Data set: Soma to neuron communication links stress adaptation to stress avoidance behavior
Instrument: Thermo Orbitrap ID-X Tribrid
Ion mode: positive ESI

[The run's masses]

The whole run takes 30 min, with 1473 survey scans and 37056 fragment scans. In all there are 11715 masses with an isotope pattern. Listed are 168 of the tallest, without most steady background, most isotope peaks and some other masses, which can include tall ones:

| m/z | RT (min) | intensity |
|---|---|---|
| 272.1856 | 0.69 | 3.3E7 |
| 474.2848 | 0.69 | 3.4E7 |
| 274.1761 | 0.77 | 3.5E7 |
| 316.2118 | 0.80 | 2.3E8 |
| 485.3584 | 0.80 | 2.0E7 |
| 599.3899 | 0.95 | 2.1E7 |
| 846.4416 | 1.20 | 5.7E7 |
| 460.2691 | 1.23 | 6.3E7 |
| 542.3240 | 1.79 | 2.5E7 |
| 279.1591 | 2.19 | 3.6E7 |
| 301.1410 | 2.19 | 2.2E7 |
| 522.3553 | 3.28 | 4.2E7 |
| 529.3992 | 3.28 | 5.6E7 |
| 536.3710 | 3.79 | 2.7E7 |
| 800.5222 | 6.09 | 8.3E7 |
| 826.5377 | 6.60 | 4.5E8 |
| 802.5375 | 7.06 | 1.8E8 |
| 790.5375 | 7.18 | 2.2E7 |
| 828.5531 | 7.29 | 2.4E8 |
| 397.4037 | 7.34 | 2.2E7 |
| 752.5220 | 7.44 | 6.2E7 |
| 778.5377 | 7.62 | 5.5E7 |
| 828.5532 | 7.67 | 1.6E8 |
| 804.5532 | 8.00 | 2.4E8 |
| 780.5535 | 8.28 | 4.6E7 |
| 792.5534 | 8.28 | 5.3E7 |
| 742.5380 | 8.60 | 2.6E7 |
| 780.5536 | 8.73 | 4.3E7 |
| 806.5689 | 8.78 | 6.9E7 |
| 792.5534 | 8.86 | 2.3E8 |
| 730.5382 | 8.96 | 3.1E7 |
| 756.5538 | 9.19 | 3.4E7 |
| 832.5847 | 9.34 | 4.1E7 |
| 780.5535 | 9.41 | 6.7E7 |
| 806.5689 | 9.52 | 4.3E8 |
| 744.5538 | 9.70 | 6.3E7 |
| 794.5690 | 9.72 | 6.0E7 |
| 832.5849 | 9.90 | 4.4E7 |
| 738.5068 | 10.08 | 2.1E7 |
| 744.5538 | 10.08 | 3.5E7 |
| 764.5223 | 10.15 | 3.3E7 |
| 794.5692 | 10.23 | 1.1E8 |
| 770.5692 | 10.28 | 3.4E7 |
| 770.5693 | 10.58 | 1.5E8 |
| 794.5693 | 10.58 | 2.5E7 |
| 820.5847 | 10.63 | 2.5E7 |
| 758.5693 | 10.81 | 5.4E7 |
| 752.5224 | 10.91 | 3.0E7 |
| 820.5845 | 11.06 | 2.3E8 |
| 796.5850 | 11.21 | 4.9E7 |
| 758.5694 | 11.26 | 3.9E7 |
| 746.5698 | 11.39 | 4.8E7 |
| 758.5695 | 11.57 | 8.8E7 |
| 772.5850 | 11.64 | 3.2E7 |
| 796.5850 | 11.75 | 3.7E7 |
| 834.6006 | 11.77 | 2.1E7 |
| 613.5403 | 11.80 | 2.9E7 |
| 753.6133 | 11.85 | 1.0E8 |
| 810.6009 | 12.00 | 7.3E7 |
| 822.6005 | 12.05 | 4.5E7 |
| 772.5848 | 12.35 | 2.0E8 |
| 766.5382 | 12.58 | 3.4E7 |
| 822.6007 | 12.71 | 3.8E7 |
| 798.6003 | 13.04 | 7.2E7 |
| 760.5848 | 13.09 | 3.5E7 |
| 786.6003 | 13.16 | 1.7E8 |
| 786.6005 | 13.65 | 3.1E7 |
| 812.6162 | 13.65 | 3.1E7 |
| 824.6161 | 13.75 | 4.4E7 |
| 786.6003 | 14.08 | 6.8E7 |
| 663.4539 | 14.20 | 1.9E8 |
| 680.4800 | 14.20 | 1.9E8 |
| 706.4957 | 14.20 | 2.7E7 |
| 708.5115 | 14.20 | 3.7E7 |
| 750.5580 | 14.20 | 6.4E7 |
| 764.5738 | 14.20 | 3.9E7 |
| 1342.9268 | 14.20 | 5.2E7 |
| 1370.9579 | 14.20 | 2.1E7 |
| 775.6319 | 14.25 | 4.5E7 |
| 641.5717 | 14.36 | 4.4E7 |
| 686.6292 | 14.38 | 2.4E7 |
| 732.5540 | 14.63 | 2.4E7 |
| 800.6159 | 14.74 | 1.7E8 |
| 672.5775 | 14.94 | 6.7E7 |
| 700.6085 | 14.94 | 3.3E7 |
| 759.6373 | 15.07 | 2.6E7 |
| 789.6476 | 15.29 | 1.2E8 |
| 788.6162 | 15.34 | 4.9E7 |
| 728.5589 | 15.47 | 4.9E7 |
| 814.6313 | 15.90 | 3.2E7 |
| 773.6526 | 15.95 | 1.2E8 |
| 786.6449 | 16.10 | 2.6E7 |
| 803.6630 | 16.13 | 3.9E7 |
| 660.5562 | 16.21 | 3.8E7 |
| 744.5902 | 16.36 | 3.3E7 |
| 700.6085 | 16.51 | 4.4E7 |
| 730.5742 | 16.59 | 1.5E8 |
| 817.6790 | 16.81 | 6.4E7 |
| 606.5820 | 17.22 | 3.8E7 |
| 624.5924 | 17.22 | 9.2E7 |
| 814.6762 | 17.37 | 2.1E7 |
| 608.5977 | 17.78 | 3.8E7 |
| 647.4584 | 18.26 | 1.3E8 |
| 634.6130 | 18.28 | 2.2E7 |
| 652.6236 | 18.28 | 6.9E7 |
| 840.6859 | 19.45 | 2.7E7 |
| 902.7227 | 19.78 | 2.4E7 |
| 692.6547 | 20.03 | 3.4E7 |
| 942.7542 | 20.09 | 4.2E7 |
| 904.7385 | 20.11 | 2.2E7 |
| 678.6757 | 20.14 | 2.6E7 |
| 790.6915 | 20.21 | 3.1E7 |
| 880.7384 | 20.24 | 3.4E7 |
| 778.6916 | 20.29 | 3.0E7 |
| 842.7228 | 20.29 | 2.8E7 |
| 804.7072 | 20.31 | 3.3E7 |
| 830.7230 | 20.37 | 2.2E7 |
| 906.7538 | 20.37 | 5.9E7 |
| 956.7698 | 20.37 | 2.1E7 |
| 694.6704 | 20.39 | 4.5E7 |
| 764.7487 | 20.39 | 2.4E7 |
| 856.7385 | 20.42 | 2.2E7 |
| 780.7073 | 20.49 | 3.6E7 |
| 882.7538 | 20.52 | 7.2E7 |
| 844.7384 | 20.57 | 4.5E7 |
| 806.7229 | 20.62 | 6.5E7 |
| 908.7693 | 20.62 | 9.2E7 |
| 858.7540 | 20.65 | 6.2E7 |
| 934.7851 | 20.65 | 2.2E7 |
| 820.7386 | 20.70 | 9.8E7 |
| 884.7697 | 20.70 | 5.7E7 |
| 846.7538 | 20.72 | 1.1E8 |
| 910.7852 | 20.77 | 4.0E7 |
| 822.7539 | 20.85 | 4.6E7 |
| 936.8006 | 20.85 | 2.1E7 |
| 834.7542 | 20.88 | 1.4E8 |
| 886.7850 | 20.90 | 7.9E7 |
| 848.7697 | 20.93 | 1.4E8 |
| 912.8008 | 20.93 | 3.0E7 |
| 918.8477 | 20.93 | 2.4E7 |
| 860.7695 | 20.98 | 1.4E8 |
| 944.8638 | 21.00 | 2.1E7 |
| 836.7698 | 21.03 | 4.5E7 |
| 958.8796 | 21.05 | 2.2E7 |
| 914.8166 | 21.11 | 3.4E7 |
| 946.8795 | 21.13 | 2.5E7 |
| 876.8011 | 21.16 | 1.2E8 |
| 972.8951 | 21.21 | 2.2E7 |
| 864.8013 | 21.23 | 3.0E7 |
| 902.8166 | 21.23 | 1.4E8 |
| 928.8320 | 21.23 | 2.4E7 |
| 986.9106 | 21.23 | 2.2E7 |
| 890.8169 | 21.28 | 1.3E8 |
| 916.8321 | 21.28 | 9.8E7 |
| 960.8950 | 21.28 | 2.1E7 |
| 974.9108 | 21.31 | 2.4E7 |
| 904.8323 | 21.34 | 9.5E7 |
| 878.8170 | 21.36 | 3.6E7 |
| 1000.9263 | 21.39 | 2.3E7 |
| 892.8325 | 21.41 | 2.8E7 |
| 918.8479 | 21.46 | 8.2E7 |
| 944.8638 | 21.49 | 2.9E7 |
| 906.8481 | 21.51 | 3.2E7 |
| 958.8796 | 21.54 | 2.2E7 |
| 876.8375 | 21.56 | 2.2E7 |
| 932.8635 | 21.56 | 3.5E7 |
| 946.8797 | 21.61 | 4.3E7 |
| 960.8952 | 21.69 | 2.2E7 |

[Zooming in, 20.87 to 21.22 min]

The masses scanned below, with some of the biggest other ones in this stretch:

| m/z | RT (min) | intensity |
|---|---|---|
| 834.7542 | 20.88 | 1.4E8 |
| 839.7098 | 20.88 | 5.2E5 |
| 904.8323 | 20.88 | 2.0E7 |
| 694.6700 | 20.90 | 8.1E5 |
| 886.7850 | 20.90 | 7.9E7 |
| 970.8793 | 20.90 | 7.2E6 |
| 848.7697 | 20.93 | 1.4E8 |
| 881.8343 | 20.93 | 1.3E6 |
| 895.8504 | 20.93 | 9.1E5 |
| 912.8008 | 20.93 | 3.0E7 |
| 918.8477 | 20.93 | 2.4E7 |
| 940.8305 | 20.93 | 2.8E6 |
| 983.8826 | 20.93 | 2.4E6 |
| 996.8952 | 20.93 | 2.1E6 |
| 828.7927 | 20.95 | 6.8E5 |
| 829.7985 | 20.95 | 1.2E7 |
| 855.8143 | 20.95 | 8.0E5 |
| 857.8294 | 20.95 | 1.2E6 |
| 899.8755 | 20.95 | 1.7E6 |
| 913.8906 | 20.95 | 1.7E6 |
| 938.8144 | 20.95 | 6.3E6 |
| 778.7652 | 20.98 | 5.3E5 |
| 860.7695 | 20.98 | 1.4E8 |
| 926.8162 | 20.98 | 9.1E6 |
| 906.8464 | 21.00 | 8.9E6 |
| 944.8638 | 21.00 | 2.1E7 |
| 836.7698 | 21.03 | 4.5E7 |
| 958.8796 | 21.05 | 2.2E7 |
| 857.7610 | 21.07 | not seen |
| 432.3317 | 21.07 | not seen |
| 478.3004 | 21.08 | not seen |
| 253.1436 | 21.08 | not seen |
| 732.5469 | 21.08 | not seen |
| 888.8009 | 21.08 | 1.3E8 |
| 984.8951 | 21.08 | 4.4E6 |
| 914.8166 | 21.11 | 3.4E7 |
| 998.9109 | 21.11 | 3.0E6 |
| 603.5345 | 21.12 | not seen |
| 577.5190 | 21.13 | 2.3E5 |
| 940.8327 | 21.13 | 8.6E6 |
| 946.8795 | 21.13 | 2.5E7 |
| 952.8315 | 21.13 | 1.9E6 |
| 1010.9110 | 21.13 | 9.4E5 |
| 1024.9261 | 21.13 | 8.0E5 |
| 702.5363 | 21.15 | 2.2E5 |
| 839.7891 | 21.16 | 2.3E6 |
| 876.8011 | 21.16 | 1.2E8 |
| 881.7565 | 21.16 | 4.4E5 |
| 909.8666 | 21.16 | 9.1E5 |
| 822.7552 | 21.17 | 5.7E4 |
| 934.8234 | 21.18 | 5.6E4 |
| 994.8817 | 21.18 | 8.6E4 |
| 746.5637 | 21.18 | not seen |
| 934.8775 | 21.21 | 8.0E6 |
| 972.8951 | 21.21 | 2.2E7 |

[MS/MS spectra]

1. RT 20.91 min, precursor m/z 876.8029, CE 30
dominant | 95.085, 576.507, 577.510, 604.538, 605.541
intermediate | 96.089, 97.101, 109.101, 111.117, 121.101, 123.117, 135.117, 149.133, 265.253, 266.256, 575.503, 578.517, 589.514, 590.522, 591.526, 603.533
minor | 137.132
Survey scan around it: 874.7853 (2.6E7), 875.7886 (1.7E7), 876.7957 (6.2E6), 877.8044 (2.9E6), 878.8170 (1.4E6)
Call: Composition C55H106NO6+; not identified further.

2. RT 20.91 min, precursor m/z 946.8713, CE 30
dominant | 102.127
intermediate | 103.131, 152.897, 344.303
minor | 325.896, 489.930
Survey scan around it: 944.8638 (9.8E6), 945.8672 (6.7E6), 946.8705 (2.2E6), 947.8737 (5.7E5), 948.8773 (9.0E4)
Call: Best ion formula, uncertain: C60H114NO6+. The selected precursor is its M+2 isotope peak. Confidence 0.88.

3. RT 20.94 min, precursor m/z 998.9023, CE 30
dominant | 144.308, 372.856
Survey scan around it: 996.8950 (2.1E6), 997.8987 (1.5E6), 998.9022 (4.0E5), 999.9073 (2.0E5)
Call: Best ion formula, uncertain: C64H118NO6+. The selected precursor is its M+2 isotope peak.

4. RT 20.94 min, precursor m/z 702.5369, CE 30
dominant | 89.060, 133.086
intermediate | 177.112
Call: Likely formula C35H72O12 ([M+NH4]+, ion C35H76NO12+). Confidence 0.85. Likely class: Organooxygen compounds.
Peak assignments: 89.060: C4H9O2+ | 133.086: C6H13O3+ | 177.112: C8H17O4+
Ranked candidates for C35H72O12 [M+NH4]+: CCCCCCCCCCCCCOCCOCCOCCOCCOCCOCCOCCOCCOCCOCCOCCO, p=0.46 | CC(C)CCCCCCCCCCOCCOCCOCCOCCOCCOCCOCCOCCOCCOCCOCCO, p=0.04 | none of these, p=0.50

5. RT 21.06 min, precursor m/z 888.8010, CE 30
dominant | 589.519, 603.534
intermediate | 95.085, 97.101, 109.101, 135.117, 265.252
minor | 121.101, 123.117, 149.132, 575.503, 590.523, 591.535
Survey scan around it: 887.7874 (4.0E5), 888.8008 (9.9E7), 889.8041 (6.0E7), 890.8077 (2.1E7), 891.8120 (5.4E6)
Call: Level 3: TG 53:3 | C56H102O6 | [M+NH4]+.
Peak assignments: 95.085: C7H11+ | 97.101: C7H13+ | 109.101: C8H13+ | 121.101: C9H13+ | 123.117: C9H15+ | 135.117: C10H15+ | 149.132: C11H17+ | 265.252: C18H33O+ | 575.503: C37H67O4+ | 589.519: C38H69O4+ | 591.535: C38H71O4+ | 603.534: C39H71O4+

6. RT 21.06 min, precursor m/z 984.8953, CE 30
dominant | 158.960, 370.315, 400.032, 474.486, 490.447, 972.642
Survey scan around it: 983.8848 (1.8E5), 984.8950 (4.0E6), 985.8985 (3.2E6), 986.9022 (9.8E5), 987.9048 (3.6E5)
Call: Best ion formula, uncertain: C63H118NO6+. Much of the strong signal is not assigned to this ion.

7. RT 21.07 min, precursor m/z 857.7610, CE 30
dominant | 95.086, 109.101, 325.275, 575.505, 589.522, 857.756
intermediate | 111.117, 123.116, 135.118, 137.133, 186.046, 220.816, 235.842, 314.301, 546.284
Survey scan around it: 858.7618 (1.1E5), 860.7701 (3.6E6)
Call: Best ion formula, uncertain: C55H101O6+. This ion alone may not settle the call.

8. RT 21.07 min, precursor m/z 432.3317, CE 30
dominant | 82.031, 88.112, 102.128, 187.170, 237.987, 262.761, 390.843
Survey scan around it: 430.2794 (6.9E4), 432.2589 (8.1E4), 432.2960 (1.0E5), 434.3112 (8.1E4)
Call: Best ion formula, uncertain: C23H46NO6+. This scan alone may not settle the call.

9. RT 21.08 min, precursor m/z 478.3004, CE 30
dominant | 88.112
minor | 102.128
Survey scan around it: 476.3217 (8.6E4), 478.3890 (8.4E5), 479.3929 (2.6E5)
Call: By mass alone: 102.128 C6H16N+, 88.112 C5H14N+. Formula candidates: C23H44NO9+, score 0.40. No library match.

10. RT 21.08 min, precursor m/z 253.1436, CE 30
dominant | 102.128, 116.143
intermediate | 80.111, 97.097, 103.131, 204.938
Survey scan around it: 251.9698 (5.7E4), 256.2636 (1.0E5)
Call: By mass alone: 116.143 C7H18N+, 102.128 C6H16N+. No formula scored well. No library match.

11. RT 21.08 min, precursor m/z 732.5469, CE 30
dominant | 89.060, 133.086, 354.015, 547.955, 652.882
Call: Likely formula C36H74O13 ([M+NH4]+, ion C36H78NO13+). Confidence 0.72.
Peak assignments: 89.060: C4H9O2+ | 133.086: C6H13O3+
Ranked candidates for C36H74O13 [M+NH4]+: CCCCCCCCCCCCOCCOCCOCCOCCOCCOCCOCCOCCOCCOCCOCCOCCO, p=0.26 | none of these, p=0.74

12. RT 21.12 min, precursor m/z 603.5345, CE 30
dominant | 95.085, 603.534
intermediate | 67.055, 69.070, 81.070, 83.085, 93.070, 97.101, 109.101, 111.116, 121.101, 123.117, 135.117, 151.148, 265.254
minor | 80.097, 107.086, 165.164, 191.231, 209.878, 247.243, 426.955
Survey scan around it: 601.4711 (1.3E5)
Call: Composition C39H71O4+; not identified further. Confidence 1.00. Likely class: Glycerolipids.
Peak assignments: 67.055: C5H7+ | 69.070: C5H9+ | 81.070: C6H9+ | 83.085: C6H11+ | 93.070: C7H9+ | 95.085: C7H11+ | 97.101: C7H13+ | 107.086: C8H11+ | 109.101: C8H13+ | 111.116: C8H15+ | 121.101: C9H13+ | 123.117: C9H15+ | 135.117: C10H15+ | 151.148: C11H19+ | 165.164: C12H21+ | 603.534: C39H71O4+ (precursor)

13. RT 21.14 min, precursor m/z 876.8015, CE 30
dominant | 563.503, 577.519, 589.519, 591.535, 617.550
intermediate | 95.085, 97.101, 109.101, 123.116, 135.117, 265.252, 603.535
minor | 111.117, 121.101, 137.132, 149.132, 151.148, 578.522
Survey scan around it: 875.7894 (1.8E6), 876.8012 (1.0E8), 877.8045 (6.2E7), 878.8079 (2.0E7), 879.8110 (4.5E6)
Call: [M+NH4]+ of TG 52:2, C55H102O6 (rule-based lipid annotation).
Peak assignments: 95.085: C7H11+ | 97.101: C7H13+ | 109.101: C8H13+ | 111.117: C8H15+ | 121.101: C9H13+ | 123.116: C9H15+ | 135.117: C10H15+ | 137.132: C10H17+ | 149.132: C11H17+ | 151.148: C11H19+ | 265.252: C18H33O+ | 563.503: C36H67O4+ | 577.519: C37H69O4+ | 589.519: C38H69O4+ | 591.535: C38H71O4+ | 603.535: C39H71O4+ | 617.550: C40H73O4+

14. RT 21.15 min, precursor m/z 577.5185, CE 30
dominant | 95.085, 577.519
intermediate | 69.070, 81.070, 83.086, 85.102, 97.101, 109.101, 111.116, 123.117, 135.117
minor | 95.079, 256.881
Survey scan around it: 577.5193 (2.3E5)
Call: Composition C37H69O4+; not identified further. Confidence 1.00. Likely class: Glycerolipids.
Peak assignments: 69.070: C5H9+ | 81.070: C6H9+ | 83.086: C6H11+ | 85.102: C6H13+ | 95.085: C7H11+ | 97.101: C7H13+ | 109.101: C8H13+ | 111.116: C8H15+ | 123.117: C9H15+ | 135.117: C10H15+ | 577.519: C37H69O4+ (precursor)

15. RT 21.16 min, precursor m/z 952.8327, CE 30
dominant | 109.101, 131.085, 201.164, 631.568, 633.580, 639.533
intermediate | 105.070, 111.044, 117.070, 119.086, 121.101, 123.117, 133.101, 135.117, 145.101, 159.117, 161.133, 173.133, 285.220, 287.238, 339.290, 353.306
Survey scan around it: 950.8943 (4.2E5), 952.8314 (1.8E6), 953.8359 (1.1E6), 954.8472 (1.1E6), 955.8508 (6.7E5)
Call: Composition C61H110NO6+; not identified further. Confidence 1.00. Likely class: Glycerolipids.
Peak assignments: 105.070: C8H9+ | 109.101: C8H13+ | 111.044: C6H7O2+ | 117.070: C9H9+ | 119.086: C9H11+ | 121.101: C9H13+ | 123.117: C9H15+ | 131.085: C10H11+ | 133.101: C10H13+ | 135.117: C10H15+ | 145.101: C11H13+ | 159.117: C12H15+ | 161.133: C12H17+ | 173.133: C13H17+ | 201.164: C15H21+ | 339.290: C21H39O3+ | 631.568: C44H73NO+• | 633.580: C41H77O4+ | 639.533: C42H71O4+

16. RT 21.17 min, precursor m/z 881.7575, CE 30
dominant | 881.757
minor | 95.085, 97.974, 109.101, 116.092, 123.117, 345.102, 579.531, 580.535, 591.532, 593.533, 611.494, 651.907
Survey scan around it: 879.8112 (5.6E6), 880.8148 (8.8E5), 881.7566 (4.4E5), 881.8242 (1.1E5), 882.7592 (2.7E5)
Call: Elutes with scan 13, and the two masses fit one molecule, C55H102O6, as [M+NH4]+ there and [M+Na]+ here. That would make the ion C55H102NaO6+.

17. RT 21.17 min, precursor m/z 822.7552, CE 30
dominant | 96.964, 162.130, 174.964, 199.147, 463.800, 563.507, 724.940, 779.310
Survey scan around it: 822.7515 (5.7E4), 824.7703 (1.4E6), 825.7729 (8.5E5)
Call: Best ion formula, uncertain: C51H100NO6+. Much of the strong signal is not assigned to this ion.

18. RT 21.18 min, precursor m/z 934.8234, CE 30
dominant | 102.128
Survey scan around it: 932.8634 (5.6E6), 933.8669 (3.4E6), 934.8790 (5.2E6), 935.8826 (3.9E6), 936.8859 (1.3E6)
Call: Best ion formula, uncertain: C61H108NO5+. This ion alone may not settle the call. Confidence 0.74. The spectrum may be mixed.
Peak assignments: 102.128: C6H16N+

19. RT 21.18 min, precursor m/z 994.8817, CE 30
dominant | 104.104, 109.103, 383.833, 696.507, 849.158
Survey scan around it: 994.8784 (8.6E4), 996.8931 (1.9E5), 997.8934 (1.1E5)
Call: Best ion formula, uncertain: C64H116NO6+. This scan alone may not settle the call. Much of the strong signal is not assigned to this ion.

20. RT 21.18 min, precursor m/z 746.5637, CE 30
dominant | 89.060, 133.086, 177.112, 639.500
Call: Best ion formula, uncertain: C37H80NO13+. This scan alone may not settle the call. Confidence 0.76.
Peak assignments: 89.060: C4H9O2+ | 133.086: C6H13O3+ | 177.112: C8H17O4+
Ranked candidates for C37H76O13 [M+NH4]+: CCCCCCCCCCCCCOCCOCCOCCOCCOCCOCCOCCOCCOCCOCCOCCOCCO, p=0.23 | none of these, p=0.77

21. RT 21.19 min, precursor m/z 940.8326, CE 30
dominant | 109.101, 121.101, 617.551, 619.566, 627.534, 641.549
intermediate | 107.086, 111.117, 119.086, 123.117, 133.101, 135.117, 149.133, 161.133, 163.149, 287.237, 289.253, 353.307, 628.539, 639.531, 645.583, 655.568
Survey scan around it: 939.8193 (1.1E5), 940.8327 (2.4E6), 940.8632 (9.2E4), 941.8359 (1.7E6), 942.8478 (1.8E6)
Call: Likely formula C60H106O6 ([M+NH4]+, ion C60H110NO6+). Confidence 0.98. Likely class: Glycerolipids.
Peak assignments: 107.086: C8H11+ | 109.101: C8H13+ | 111.117: C8H15+ | 119.086: C9H11+ | 121.101: C9H13+ | 123.117: C9H15+ | 133.101: C10H13+ | 135.117: C10H15+ | 149.133: C11H17+ | 161.133: C12H17+ | 163.149: C12H19+ | 287.237: C20H31O+ | 289.253: C20H33O+ | 353.307: C25H39N+• | 617.551: C40H73O4+ | 619.566: C40H75O4+ | 627.534: C41H71O4+ | 641.549: C42H73O4+

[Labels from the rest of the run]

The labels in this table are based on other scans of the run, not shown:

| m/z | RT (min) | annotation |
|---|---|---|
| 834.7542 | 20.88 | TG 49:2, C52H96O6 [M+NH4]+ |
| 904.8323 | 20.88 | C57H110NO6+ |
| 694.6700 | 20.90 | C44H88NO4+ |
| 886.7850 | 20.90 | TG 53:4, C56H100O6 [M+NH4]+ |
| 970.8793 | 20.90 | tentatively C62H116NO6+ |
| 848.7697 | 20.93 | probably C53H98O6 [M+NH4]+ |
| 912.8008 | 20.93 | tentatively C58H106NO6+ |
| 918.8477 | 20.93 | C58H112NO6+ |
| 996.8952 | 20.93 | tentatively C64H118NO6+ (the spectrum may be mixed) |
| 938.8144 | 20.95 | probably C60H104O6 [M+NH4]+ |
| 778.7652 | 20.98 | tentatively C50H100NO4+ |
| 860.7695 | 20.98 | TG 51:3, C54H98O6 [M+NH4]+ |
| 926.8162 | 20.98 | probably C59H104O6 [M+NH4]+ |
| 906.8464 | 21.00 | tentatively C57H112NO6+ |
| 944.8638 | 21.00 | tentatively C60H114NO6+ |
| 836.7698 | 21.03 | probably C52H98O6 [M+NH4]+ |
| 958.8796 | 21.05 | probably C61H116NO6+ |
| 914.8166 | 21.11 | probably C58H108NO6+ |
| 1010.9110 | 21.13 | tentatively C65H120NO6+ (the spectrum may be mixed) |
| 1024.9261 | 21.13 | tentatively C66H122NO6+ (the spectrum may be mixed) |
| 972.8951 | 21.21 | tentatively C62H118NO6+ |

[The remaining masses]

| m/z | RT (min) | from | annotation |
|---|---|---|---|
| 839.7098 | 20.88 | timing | probably [M+Na]+ of the molecule that gives 834.7542 (TG 49:2) |
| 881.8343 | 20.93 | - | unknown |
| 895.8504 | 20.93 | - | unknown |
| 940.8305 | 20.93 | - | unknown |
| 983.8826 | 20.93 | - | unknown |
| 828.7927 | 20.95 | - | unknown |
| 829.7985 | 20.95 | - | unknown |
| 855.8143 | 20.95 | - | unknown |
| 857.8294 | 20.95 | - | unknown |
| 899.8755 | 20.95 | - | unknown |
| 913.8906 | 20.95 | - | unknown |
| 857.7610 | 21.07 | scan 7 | tentatively C55H101O6+ (not in the survey scan, so doubtful) |
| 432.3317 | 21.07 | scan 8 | tentatively C23H46NO6+ (not in the survey scan, so doubtful) |
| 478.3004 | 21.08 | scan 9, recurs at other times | unknown (perhaps background, or a peak's tail) |
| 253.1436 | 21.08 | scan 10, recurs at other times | unknown (perhaps background, or a peak's tail) |
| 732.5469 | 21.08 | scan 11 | probably C36H74O13 [M+NH4]+ (not in the survey scan, so doubtful) |
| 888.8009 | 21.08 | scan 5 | TG 53:3, C56H102O6 [M+NH4]+ |
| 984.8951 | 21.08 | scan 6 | tentatively C63H118NO6+ (the spectrum may be mixed) |
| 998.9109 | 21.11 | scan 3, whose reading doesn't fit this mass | unknown |
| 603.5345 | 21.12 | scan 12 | C39H71O4+ (not in the survey scan, so doubtful) |
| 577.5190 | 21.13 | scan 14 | C37H69O4+ |
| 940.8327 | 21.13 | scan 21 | probably C60H106O6 [M+NH4]+ |
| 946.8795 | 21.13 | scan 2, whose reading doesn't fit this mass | unknown |
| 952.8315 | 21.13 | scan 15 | C61H110NO6+ |
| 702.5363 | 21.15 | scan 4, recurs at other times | probably C35H72O12 [M+NH4]+ (perhaps background, or a peak's tail) |
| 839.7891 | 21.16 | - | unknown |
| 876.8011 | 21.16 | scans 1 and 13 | TG 52:2, C55H102O6 [M+NH4]+ |
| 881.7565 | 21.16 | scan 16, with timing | probably [M+Na]+ of the molecule that gives 876.8011 (TG 52:2) |
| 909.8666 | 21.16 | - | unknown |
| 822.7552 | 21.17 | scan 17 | tentatively C51H100NO6+ (the spectrum may be mixed) |
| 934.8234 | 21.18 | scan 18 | tentatively C61H108NO5+ (the spectrum may be mixed) |
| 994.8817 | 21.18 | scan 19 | tentatively C64H116NO6+ (the spectrum may be mixed) |
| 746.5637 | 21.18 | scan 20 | tentatively C37H80NO13+ (not in the survey scan, so doubtful) |
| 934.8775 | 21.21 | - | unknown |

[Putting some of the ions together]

- At 20.88 min, 2 masses probably come from one molecule, TG 49:2 (C52H96O6): 834.7542 [M+NH4]+ and 839.7098 [M+Na]+.
- At 21.16 min, 2 masses probably come from one molecule, TG 52:2 (C55H102O6): 876.8011 [M+NH4]+ and 881.7565 [M+Na]+.